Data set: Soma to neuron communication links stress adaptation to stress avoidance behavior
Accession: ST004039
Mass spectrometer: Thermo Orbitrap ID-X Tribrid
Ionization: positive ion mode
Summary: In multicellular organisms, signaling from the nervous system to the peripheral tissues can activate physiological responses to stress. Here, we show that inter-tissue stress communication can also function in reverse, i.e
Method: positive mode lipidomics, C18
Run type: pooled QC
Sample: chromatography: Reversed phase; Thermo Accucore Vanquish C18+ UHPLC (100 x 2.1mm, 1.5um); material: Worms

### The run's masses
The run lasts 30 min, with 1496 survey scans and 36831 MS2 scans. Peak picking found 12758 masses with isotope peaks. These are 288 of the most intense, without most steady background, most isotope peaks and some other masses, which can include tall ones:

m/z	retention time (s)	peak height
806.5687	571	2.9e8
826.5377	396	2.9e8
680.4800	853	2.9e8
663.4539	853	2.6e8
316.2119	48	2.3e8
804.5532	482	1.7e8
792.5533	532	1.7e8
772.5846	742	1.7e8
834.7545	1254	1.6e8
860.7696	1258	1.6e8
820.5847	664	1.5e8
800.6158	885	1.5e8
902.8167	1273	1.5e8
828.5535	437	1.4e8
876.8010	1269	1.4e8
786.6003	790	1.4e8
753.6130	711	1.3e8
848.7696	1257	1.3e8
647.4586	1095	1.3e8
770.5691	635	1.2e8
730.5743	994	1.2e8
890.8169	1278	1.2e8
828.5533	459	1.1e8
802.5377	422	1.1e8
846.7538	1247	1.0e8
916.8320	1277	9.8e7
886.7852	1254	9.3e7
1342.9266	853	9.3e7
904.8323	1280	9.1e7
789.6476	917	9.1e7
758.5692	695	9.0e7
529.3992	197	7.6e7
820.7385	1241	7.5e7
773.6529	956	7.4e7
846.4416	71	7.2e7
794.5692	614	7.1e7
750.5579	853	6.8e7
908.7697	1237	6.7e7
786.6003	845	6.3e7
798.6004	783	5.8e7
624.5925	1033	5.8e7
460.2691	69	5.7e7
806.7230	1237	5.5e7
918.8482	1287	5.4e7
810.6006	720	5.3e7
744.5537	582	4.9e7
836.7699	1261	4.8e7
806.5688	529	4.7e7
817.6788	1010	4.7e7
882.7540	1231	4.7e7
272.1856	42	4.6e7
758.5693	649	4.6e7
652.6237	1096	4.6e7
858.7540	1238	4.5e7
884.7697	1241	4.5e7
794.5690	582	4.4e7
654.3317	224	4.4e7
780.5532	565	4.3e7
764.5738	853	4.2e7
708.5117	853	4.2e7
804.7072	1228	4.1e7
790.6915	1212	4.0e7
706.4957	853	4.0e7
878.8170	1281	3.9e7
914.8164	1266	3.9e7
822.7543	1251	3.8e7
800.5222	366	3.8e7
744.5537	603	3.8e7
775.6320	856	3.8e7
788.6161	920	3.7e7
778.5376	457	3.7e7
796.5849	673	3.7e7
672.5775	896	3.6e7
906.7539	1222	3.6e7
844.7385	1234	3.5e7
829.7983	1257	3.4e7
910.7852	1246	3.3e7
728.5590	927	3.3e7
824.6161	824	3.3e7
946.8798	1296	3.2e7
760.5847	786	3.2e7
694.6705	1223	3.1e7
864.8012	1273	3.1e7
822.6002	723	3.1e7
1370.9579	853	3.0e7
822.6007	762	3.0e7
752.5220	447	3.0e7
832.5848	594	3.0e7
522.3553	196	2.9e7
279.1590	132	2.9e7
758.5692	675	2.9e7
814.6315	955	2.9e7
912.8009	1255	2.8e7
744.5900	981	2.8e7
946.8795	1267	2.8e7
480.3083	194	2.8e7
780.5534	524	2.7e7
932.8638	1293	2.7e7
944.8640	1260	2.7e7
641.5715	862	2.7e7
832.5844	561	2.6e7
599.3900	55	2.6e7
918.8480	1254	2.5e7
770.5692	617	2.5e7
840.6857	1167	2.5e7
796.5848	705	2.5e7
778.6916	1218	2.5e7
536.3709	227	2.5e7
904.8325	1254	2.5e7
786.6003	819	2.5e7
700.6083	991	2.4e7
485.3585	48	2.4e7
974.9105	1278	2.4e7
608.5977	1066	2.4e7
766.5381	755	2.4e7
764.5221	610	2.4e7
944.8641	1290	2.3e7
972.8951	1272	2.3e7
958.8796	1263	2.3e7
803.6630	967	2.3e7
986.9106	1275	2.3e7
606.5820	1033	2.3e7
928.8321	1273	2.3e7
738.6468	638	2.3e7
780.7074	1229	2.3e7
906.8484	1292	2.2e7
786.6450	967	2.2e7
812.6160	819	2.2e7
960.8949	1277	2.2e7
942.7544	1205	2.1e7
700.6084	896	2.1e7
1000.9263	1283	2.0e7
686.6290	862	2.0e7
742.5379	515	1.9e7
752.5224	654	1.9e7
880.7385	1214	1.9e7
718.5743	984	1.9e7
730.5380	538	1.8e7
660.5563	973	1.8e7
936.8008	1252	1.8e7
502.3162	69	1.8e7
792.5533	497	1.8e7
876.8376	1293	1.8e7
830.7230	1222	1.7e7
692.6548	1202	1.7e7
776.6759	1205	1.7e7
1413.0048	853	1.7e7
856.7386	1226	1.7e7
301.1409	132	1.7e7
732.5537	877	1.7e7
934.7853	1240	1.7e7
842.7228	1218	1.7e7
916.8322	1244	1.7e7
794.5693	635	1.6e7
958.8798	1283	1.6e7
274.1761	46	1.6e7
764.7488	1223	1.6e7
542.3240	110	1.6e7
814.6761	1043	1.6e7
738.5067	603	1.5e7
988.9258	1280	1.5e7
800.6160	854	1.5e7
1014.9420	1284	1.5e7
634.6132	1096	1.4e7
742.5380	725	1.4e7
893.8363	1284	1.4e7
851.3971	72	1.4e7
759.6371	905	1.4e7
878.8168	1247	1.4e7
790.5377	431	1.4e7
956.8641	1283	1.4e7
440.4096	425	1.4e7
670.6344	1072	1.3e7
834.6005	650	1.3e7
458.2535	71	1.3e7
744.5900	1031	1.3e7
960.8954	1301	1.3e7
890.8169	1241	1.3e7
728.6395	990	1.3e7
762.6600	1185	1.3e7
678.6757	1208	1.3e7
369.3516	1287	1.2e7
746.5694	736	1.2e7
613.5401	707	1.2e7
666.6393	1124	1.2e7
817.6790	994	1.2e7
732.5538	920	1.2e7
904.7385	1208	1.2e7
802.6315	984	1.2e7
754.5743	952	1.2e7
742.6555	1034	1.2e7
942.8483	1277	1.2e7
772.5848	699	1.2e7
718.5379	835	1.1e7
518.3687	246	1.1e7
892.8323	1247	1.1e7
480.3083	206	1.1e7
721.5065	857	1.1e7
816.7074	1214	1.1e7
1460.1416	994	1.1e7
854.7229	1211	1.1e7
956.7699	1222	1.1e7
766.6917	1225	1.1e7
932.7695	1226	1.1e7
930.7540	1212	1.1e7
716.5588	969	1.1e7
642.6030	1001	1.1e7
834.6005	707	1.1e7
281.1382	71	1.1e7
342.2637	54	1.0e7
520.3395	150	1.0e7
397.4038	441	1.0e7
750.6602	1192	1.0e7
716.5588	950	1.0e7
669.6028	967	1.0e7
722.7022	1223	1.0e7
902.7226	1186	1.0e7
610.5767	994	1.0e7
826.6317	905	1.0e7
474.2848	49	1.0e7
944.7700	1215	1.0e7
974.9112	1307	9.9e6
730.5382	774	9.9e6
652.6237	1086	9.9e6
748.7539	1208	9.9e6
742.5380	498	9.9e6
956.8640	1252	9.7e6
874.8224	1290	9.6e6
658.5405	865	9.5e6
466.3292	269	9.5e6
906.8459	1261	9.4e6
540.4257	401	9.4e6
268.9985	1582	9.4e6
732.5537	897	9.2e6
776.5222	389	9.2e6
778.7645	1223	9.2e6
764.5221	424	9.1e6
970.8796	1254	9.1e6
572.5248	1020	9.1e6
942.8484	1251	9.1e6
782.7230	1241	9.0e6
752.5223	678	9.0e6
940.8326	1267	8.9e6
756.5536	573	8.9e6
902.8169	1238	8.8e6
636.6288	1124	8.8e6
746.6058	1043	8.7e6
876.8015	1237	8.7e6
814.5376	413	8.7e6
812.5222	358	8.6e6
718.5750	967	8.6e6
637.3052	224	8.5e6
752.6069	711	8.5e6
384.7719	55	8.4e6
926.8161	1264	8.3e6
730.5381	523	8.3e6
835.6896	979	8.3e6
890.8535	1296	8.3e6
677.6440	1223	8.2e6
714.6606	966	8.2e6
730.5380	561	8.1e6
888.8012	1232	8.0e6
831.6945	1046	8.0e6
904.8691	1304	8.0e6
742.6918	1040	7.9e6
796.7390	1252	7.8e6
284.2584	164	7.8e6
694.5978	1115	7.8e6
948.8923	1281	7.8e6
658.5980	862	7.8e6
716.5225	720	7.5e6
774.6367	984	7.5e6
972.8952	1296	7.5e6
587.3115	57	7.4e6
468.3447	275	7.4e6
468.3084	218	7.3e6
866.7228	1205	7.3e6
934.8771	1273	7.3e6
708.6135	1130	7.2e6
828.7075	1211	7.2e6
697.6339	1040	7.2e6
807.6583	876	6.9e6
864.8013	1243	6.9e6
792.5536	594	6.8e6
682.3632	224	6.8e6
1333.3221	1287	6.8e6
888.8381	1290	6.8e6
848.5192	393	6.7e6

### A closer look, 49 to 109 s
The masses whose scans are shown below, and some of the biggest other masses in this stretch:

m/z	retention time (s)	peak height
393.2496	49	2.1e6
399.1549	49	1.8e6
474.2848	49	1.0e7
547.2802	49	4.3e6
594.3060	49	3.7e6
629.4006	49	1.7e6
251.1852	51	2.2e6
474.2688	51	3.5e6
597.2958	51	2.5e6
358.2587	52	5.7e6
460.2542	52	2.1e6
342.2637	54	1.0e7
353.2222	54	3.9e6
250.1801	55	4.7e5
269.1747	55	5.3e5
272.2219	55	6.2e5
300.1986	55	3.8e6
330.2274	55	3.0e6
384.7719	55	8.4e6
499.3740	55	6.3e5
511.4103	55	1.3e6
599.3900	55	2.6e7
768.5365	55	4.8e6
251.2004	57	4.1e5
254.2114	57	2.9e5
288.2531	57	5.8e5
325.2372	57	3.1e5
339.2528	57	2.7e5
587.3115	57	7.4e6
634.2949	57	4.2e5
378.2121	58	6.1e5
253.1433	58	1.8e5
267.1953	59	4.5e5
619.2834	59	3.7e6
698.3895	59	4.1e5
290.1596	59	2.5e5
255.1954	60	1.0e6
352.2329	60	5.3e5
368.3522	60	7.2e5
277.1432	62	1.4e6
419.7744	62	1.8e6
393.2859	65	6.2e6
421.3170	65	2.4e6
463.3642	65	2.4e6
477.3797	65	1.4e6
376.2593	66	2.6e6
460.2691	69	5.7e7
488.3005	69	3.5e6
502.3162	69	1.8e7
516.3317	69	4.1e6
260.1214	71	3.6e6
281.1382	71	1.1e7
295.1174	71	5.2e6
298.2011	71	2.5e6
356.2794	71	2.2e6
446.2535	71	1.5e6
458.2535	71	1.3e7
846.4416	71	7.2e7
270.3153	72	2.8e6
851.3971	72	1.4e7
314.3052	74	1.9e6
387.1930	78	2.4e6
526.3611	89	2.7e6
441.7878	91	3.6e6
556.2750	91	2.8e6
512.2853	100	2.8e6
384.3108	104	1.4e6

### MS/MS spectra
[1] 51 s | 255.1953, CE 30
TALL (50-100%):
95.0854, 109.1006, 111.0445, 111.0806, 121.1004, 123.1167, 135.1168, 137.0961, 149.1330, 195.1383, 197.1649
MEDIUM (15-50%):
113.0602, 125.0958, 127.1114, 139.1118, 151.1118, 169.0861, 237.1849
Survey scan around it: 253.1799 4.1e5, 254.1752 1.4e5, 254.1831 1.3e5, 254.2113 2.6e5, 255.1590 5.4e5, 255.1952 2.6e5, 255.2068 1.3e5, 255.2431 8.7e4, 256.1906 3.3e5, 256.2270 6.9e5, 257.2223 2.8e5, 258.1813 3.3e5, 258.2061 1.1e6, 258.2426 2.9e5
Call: Ion C15H27O3+, likely [M+H]+ of C15H26O3; structure open. (p = 0.88) The spectrum may be mixed.
Peak formulas, by exact mass:
- 95.0854 = C7H11+
- 109.1006 = C8H13+
- 111.0445 = C6H7O2+
- 111.0806 = C7H11O+
- 113.0602 = C6H9O2+
- 121.1004 = C9H13+
- 123.1167 = C9H15+
- 125.0958 = C8H13O+
- 127.1114 = C8H15O+
- 135.1168 = C10H15+
- 137.0961 = C9H13O+
- 139.1118 = C9H15O+
- 149.1330 = C11H17+
- 151.1118 = C10H15O+
- 169.0861 = C9H13O3+ loss of C6H14
- 195.1383 = C12H19O2+ loss of C3H8O
- 237.1849 = C15H25O2+ loss of H2O
Possible structures for C15H26O3 [M+H]+ (probability):
- 0.46 6-Acetoxydihydrotheaspirane, CC(=O)OC1(C)CCCC(C)(C)C12CCC(C)O2
- 0.04 4-hydroxybut-2-enyl undec-10-enoate, C=CCCCCCCCCC(=O)OCC=CCO
- 0.50 none of these

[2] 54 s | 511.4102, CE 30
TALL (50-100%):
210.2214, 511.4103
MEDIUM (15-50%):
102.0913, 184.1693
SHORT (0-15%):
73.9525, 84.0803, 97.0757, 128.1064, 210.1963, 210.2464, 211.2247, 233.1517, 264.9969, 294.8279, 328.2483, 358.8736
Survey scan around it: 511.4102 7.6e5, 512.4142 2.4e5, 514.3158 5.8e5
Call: Level 4: C29H55N2O5+.
Peak formulas, by exact mass:
- 97.0757 = C5H9N2+
- 102.0913 = C5H12NO+
- 128.1064 = C7H14NO+
- 184.1693 = C11H22NO+
- 210.2214 = C14H28N+
- 328.2483 = C18H34NO4+
- 511.4103 = precursor

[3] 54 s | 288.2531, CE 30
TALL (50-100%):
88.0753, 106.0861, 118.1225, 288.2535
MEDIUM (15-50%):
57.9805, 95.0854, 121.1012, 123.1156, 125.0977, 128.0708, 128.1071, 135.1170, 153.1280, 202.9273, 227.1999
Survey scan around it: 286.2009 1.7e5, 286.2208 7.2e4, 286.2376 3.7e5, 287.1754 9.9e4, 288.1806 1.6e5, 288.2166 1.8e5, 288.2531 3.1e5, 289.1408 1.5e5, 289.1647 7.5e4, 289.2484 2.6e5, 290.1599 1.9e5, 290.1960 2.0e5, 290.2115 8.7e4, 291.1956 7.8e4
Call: The ion is C16H34NO3+. (p = 0.91).
Peak formulas, by exact mass:
- 88.0753 = C4H10NO+
- 95.0854 = C7H11+
- 106.0861 = C4H12NO2+
- 118.1225 = C6H16NO+
- 121.1012 = C9H13+
- 123.1156 = C9H15+
- 128.0708 = C6H10NO2+
- 128.1071 = C7H14NO+
- 135.1170 = C10H15+
- 153.1280 = C10H17O+
- 227.1999 = C14H27O2+ loss of C2H7NO
- 288.2535 = precursor
Possible structures for C16H33NO3 [M+H]+ (probability):
- 0.30 Lauryl diethanolamide, CCCCCCCCCCCC(=O)N(CCO)CCO
- 0.70 none of these

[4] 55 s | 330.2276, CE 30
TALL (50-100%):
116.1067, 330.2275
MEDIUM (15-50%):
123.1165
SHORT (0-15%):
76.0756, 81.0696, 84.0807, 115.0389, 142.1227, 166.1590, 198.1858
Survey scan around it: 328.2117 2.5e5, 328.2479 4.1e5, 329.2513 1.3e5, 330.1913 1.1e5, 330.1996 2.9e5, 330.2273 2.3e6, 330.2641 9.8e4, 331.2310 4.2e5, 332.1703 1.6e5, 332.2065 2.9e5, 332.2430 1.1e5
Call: Ion C17H32NO5+, likely [M+H]+ of C17H31NO5; structure open. (p = 0.96).
Peak formulas, by exact mass:
- 76.0756 = C3H10NO+
- 116.1067 = C6H14NO+
- 123.1165 = C9H15+
- 142.1227 = C8H16NO+
- 166.1590 = C11H20N+
- 330.2275 = precursor
Possible structures for C17H31NO5 [M+H]+ (probability):
- 0.09 COCCN1C(C)(C)CC(OC(=O)CCCC(=O)O)CC1(C)C (in silico)
- 0.06 COCCN1C(C)(C)CC(OC(=O)CCC(=O)OC)CC1(C)C (in silico)
- 0.85 none of these

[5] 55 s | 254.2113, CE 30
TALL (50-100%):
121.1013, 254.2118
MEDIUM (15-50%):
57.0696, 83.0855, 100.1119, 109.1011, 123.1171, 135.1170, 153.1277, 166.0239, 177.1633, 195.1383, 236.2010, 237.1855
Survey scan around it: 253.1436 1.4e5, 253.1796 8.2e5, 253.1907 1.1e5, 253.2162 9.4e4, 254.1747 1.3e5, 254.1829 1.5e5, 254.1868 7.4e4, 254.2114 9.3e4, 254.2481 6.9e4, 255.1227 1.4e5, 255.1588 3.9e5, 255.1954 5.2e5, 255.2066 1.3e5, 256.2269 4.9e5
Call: The ion is C15H28NO2+. (p = 0.97).
Peak formulas, by exact mass:
- 57.0696 = C4H9+
- 83.0855 = C6H11+
- 109.1011 = C8H13+
- 121.1013 = C9H13+
- 123.1171 = C9H15+
- 135.1170 = C10H15+
- 153.1277 = C10H17O+
- 177.1633 = C13H21+ loss of C2H7NO2
- 195.1383 = C12H19O2+ loss of C3H9N
- 236.2010 = C15H26NO+ loss of H2O
- 254.2118 = precursor

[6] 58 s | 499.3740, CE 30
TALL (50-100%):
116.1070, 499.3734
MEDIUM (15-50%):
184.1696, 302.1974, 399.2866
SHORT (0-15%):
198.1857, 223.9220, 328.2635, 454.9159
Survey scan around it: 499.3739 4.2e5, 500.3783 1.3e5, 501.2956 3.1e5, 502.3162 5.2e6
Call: Ion C27H51N2O6+, likely [M+H]+ of C27H50N2O6; structure open. (p = 0.92).
Peak formulas, by exact mass:
- 116.1070 = C6H14NO+
- 184.1696 = C11H22NO+
- 198.1857 = C12H24NO+
- 499.3734 = precursor

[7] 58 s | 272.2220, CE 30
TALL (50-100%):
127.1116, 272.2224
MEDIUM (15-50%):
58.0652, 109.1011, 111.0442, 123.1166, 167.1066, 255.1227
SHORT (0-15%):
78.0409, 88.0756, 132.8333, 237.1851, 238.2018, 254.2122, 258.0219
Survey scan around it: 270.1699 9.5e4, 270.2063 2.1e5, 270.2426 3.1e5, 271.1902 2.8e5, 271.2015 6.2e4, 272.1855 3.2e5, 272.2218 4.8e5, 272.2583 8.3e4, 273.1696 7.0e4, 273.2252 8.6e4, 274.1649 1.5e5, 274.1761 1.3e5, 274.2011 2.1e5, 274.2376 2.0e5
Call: The ion is C15H30NO3+. (p = 1.00).
Peak formulas, by exact mass:
- 109.1011 = C8H13+
- 111.0442 = C6H7O2+
- 123.1166 = C9H15+
- 127.1116 = C8H15O+
- 237.1851 = C15H25O2+ loss of H2O + NH3
- 272.2224 = precursor

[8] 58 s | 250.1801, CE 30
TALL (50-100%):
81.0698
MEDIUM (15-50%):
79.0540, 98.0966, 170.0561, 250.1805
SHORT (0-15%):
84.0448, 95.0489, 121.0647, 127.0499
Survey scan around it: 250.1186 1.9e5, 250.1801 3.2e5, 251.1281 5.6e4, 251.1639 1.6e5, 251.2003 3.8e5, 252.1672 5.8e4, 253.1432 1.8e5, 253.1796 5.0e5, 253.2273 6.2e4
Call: Ion C15H24NO2+, likely [M+H]+ of C15H23NO2; structure open. (p = 0.97).
Peak formulas, by exact mass:
- 79.0540 = C6H7+
- 81.0698 = C6H9+
- 84.0448 = C4H6NO+
- 95.0489 = C6H7O+
- 98.0966 = C6H12N+
- 121.0647 = C8H9O+
- 250.1805 = precursor

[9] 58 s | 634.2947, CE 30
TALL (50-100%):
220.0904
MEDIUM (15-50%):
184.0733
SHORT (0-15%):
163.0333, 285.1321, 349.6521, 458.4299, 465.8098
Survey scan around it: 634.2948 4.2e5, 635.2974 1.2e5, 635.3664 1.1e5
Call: Formula: undetermined. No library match.

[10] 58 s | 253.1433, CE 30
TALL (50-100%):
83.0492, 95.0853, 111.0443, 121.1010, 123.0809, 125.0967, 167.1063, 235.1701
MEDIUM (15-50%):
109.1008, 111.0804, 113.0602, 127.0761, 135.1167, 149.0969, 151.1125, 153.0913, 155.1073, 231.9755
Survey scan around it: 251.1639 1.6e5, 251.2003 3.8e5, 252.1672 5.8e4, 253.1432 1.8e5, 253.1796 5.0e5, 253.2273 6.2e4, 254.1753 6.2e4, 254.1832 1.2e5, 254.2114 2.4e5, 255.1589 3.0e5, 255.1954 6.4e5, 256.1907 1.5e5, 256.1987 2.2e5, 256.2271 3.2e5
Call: The ion is C14H21O4+. (p = 0.93).
Peak formulas, by exact mass:
- 83.0492 = C5H7O+
- 95.0853 = C7H11+
- 109.1008 = C8H13+
- 111.0443 = C6H7O2+
- 111.0804 = C7H11O+
- 113.0602 = C6H9O2+
- 121.1010 = C9H13+
- 123.0809 = C8H11O+
- 125.0967 = C8H13O+
- 127.0761 = C7H11O2+
- 135.1167 = C10H15+
- 151.1125 = C10H15O+
- 153.0913 = C9H13O2+
- 155.1073 = C9H15O2+ loss of C5H6O2
- 167.1063 = C10H15O2+ loss of C4H6O2

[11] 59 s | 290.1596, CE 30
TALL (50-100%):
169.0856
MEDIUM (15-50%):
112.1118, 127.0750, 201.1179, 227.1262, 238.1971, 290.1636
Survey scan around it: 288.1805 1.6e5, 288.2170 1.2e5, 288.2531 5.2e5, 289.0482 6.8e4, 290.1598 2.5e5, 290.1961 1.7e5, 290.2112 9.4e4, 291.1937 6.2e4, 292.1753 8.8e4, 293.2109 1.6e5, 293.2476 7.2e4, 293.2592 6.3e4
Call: The ion is C13H24NO6+. (p = 0.99).
Peak formulas, by exact mass:
- 127.0750 = C7H11O2+
- 169.0856 = C9H13O3+

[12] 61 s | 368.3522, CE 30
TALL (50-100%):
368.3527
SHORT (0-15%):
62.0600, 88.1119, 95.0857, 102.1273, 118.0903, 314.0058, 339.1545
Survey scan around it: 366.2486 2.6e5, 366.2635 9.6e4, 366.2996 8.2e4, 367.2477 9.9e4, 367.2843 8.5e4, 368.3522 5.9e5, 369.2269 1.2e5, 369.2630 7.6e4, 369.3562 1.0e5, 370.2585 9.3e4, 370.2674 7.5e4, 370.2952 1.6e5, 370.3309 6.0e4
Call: Fragments are those of a N-acylethanolamine. Mass fits NAE 21:1, C23H45NO2, as [M+H]+. Double-bond position and branching are not determined.
Peak formulas, by exact mass:
- 62.0600 = C2H8NO+
- 88.1119 = C5H14N+
- 95.0857 = C7H11+
- 102.1273 = C6H16N+
- 368.3527 = precursor

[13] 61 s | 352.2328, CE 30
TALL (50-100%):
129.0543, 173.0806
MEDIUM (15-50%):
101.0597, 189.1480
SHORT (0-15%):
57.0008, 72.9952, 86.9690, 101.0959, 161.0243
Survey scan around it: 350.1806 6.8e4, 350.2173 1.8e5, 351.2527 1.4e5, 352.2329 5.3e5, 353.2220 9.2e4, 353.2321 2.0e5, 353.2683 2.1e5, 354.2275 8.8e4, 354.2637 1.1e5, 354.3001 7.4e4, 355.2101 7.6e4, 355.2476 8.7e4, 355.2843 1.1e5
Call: Ion C16H34NO7+, likely [M+NH4]+ of C16H30O7; structure open. (p = 0.95).
Peak formulas, by exact mass:
- 101.0597 = C5H9O2+
- 101.0959 = C6H13O+
- 129.0543 = C6H9O3+
- 173.0806 = C8H13O4+
- 189.1480 = C10H21O3+
Possible structures for C16H30O7 [M+NH4]+ (probability):
- 0.18 CCCCOCCOCCOCCOC(=O)CCCC(=O)OC (in silico)
- 0.82 none of these

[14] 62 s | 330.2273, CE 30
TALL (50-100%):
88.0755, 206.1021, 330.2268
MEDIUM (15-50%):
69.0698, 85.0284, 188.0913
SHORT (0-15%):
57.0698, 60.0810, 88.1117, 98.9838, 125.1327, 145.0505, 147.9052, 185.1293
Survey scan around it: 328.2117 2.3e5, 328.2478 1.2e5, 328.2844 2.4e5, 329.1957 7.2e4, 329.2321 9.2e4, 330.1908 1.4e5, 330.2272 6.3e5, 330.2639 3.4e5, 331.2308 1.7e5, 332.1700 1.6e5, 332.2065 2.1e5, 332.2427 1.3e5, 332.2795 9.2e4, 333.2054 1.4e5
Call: Lipid: CAR 10:1;O (C17H31NO5, [M+H]+). Only the carbons, unsaturation and extra oxygens of the chain are known.
Peak formulas, by exact mass:
- 57.0698 = C4H9+
- 60.0810 = C3H10N+
- 69.0698 = C5H9+
- 85.0284 = C4H5O2+
- 88.0755 = C4H10NO+
- 88.1117 = C5H14N+
- 125.1327 = C9H17+
- 188.0913 = C8H14NO4+
- 206.1021 = C8H16NO5+
- 330.2268 = precursor

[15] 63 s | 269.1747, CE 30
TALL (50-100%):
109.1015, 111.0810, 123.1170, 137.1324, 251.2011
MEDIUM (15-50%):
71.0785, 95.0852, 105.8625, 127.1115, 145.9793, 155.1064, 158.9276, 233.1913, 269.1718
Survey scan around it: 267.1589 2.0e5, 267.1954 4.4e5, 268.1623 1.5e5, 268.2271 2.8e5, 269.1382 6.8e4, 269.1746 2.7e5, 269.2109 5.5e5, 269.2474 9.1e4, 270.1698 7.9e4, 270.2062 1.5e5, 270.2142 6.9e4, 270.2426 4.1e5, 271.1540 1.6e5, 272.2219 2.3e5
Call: The ion is C15H25O4+. This scan alone may not settle the call. (p = 0.92) The spectrum may be mixed.
Peak formulas, by exact mass:
- 95.0852 = C7H11+
- 109.1015 = C8H13+
- 111.0810 = C7H11O+
- 123.1170 = C9H15+
- 127.1115 = C8H15O+
- 137.1324 = C10H17+
- 155.1064 = C9H15O2+
- 269.1718 = precursor
Possible structures for C15H24O4 [M+H]+ (probability):
- 0.15 2-[(Z)-hex-3-enoyl]oxypropyl (Z)-hex-3-enoate, CCC=CCC(=O)OCC(C)OC(=O)CC=CCC
- 0.85 none of these

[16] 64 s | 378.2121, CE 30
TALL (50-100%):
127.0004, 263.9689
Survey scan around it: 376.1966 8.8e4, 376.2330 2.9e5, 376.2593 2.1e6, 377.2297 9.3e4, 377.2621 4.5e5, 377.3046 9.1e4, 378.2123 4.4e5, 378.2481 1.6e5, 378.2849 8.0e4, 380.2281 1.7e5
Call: The ion is C17H32NO8+. This scan alone may not settle the call.

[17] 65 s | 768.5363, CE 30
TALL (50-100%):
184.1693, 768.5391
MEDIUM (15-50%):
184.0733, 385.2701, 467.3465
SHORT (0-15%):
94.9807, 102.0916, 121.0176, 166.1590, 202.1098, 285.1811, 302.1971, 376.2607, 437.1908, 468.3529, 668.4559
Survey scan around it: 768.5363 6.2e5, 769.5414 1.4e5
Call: By mass alone: 166.1590 C11H20N+, 102.0916 C5H12NO+. Formula: undetermined. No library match.

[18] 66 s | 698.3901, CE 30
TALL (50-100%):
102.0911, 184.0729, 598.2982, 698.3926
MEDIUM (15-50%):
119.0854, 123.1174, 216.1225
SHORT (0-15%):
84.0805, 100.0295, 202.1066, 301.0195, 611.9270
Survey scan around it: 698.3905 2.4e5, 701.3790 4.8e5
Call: By mass alone: 119.0854 C9H11+, 102.0911 C5H12NO+, 84.0805 C5H10N+. Formula: undetermined. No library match.

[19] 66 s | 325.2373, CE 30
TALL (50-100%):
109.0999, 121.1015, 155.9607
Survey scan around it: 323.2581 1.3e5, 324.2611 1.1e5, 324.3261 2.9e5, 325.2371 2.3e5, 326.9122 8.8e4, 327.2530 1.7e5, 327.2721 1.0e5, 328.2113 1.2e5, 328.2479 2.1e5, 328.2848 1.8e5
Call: The ion is C19H33O4+. This scan alone may not settle the call.

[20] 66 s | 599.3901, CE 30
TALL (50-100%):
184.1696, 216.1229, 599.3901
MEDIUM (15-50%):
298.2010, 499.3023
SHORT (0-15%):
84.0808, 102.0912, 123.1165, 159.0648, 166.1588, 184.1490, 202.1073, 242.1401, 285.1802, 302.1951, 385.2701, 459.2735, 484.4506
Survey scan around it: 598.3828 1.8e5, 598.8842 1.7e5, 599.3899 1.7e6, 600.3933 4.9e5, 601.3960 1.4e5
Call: By mass alone: 166.1588 C11H20N+, 123.1165 C9H15+, 102.0912 C5H12NO+, 84.0808 C5H10N+. Formula: undetermined. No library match.

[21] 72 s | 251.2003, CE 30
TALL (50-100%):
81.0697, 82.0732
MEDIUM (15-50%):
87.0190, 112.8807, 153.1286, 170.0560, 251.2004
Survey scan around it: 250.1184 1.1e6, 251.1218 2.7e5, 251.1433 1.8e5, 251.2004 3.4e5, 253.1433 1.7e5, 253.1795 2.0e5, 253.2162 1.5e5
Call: Tentative composition C16H27O2+. This scan alone may not settle the call. The spectrum may be mixed.

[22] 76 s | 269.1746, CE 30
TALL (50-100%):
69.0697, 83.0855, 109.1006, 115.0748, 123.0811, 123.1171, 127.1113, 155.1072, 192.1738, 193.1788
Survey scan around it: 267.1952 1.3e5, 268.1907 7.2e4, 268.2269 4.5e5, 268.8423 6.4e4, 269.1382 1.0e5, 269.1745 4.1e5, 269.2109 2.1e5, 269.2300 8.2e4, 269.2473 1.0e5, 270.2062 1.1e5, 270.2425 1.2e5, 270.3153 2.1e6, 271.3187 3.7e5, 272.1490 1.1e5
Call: The ion is C15H25O4+. (p = 0.93).
Peak formulas, by exact mass:
- 69.0697 = C5H9+
- 83.0855 = C6H11+
- 109.1006 = C8H13+
- 115.0748 = C6H11O2+
- 123.0811 = C8H11O+
- 123.1171 = C9H15+
- 127.1113 = C8H15O+
- 155.1072 = C9H15O2+

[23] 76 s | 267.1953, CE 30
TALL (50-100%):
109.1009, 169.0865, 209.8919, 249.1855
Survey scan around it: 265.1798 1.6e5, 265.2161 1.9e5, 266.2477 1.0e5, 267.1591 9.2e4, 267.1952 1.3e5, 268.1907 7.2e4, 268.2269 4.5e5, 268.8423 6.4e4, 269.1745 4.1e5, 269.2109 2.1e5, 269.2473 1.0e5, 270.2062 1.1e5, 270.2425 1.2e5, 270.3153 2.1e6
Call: The ion is C16H27O3+. (p = 0.95).
Peak formulas, by exact mass:
- 109.1009 = C8H13+
- 169.0865 = C9H13O3+ loss of C7H14
- 249.1855 = C16H25O2+ loss of H2O

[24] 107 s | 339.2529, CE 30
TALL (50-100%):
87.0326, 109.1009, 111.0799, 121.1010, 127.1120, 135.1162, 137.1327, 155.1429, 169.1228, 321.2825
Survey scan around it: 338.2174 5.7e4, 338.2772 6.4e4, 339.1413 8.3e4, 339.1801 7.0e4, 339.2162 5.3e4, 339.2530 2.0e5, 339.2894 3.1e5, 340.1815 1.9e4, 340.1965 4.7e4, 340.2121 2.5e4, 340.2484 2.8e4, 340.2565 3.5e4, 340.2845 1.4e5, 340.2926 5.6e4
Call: The ion is C20H35O4+. (p = 0.97).
Peak formulas, by exact mass:
- 109.1009 = C8H13+
- 111.0799 = C7H11O+
- 121.1010 = C9H13+
- 127.1120 = C8H15O+
- 135.1162 = C10H15+
- 137.1327 = C10H17+
- 155.1429 = C10H19O+
- 169.1228 = C10H17O2+

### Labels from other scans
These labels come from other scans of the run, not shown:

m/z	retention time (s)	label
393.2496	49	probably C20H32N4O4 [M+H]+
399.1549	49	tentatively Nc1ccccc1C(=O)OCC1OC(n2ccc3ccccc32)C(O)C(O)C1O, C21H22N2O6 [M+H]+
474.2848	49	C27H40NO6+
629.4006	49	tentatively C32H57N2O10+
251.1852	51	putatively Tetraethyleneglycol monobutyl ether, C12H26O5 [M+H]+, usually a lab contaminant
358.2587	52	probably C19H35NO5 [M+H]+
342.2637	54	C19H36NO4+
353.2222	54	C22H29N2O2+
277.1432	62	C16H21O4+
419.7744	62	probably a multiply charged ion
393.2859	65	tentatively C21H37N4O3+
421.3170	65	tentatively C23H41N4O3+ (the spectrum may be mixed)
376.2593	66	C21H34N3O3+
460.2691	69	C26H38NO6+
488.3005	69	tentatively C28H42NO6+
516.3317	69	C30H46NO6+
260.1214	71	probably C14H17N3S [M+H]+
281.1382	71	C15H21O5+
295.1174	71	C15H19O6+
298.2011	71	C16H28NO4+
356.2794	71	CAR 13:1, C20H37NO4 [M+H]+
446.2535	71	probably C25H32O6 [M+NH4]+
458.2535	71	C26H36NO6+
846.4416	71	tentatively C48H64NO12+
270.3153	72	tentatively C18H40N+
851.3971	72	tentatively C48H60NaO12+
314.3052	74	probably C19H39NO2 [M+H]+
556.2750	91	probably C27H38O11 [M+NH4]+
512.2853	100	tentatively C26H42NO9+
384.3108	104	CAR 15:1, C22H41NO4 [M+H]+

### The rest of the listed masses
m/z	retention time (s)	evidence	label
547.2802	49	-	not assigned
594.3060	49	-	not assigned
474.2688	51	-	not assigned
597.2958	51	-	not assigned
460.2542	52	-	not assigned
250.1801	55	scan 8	probably C15H23NO2 [M+H]+
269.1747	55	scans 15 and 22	probably C15H25O4+ (the spectrum may be mixed)
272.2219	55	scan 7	C15H30NO3+
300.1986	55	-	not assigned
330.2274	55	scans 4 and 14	CAR 10:1;O, C17H31NO5 [M+H]+
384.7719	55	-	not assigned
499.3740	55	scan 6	probably C27H50N2O6 [M+H]+
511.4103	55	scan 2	C29H55N2O5+
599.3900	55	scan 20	not assigned
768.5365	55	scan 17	not assigned
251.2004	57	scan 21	tentatively C16H27O2+ (the spectrum may be mixed)
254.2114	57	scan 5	C15H28NO2+
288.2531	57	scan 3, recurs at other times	C16H34NO3+ (perhaps background, or a peak's tail)
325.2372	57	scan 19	probably C19H33O4+
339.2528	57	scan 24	C20H35O4+
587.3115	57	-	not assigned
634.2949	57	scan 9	not assigned
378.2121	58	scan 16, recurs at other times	probably C17H32NO8+ (perhaps background, or a peak's tail)
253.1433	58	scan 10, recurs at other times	C14H21O4+ (perhaps background, or a peak's tail)
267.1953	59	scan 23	C16H27O3+
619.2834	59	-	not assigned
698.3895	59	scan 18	not assigned
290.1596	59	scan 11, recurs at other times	C13H24NO6+ (perhaps background, or a peak's tail)
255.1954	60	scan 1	probably C15H26O3 [M+H]+ (the spectrum may be mixed)
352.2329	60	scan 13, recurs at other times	probably C16H30O7 [M+NH4]+ (perhaps background, or a peak's tail)
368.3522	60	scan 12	NAE 21:1, C23H45NO2 [M+H]+
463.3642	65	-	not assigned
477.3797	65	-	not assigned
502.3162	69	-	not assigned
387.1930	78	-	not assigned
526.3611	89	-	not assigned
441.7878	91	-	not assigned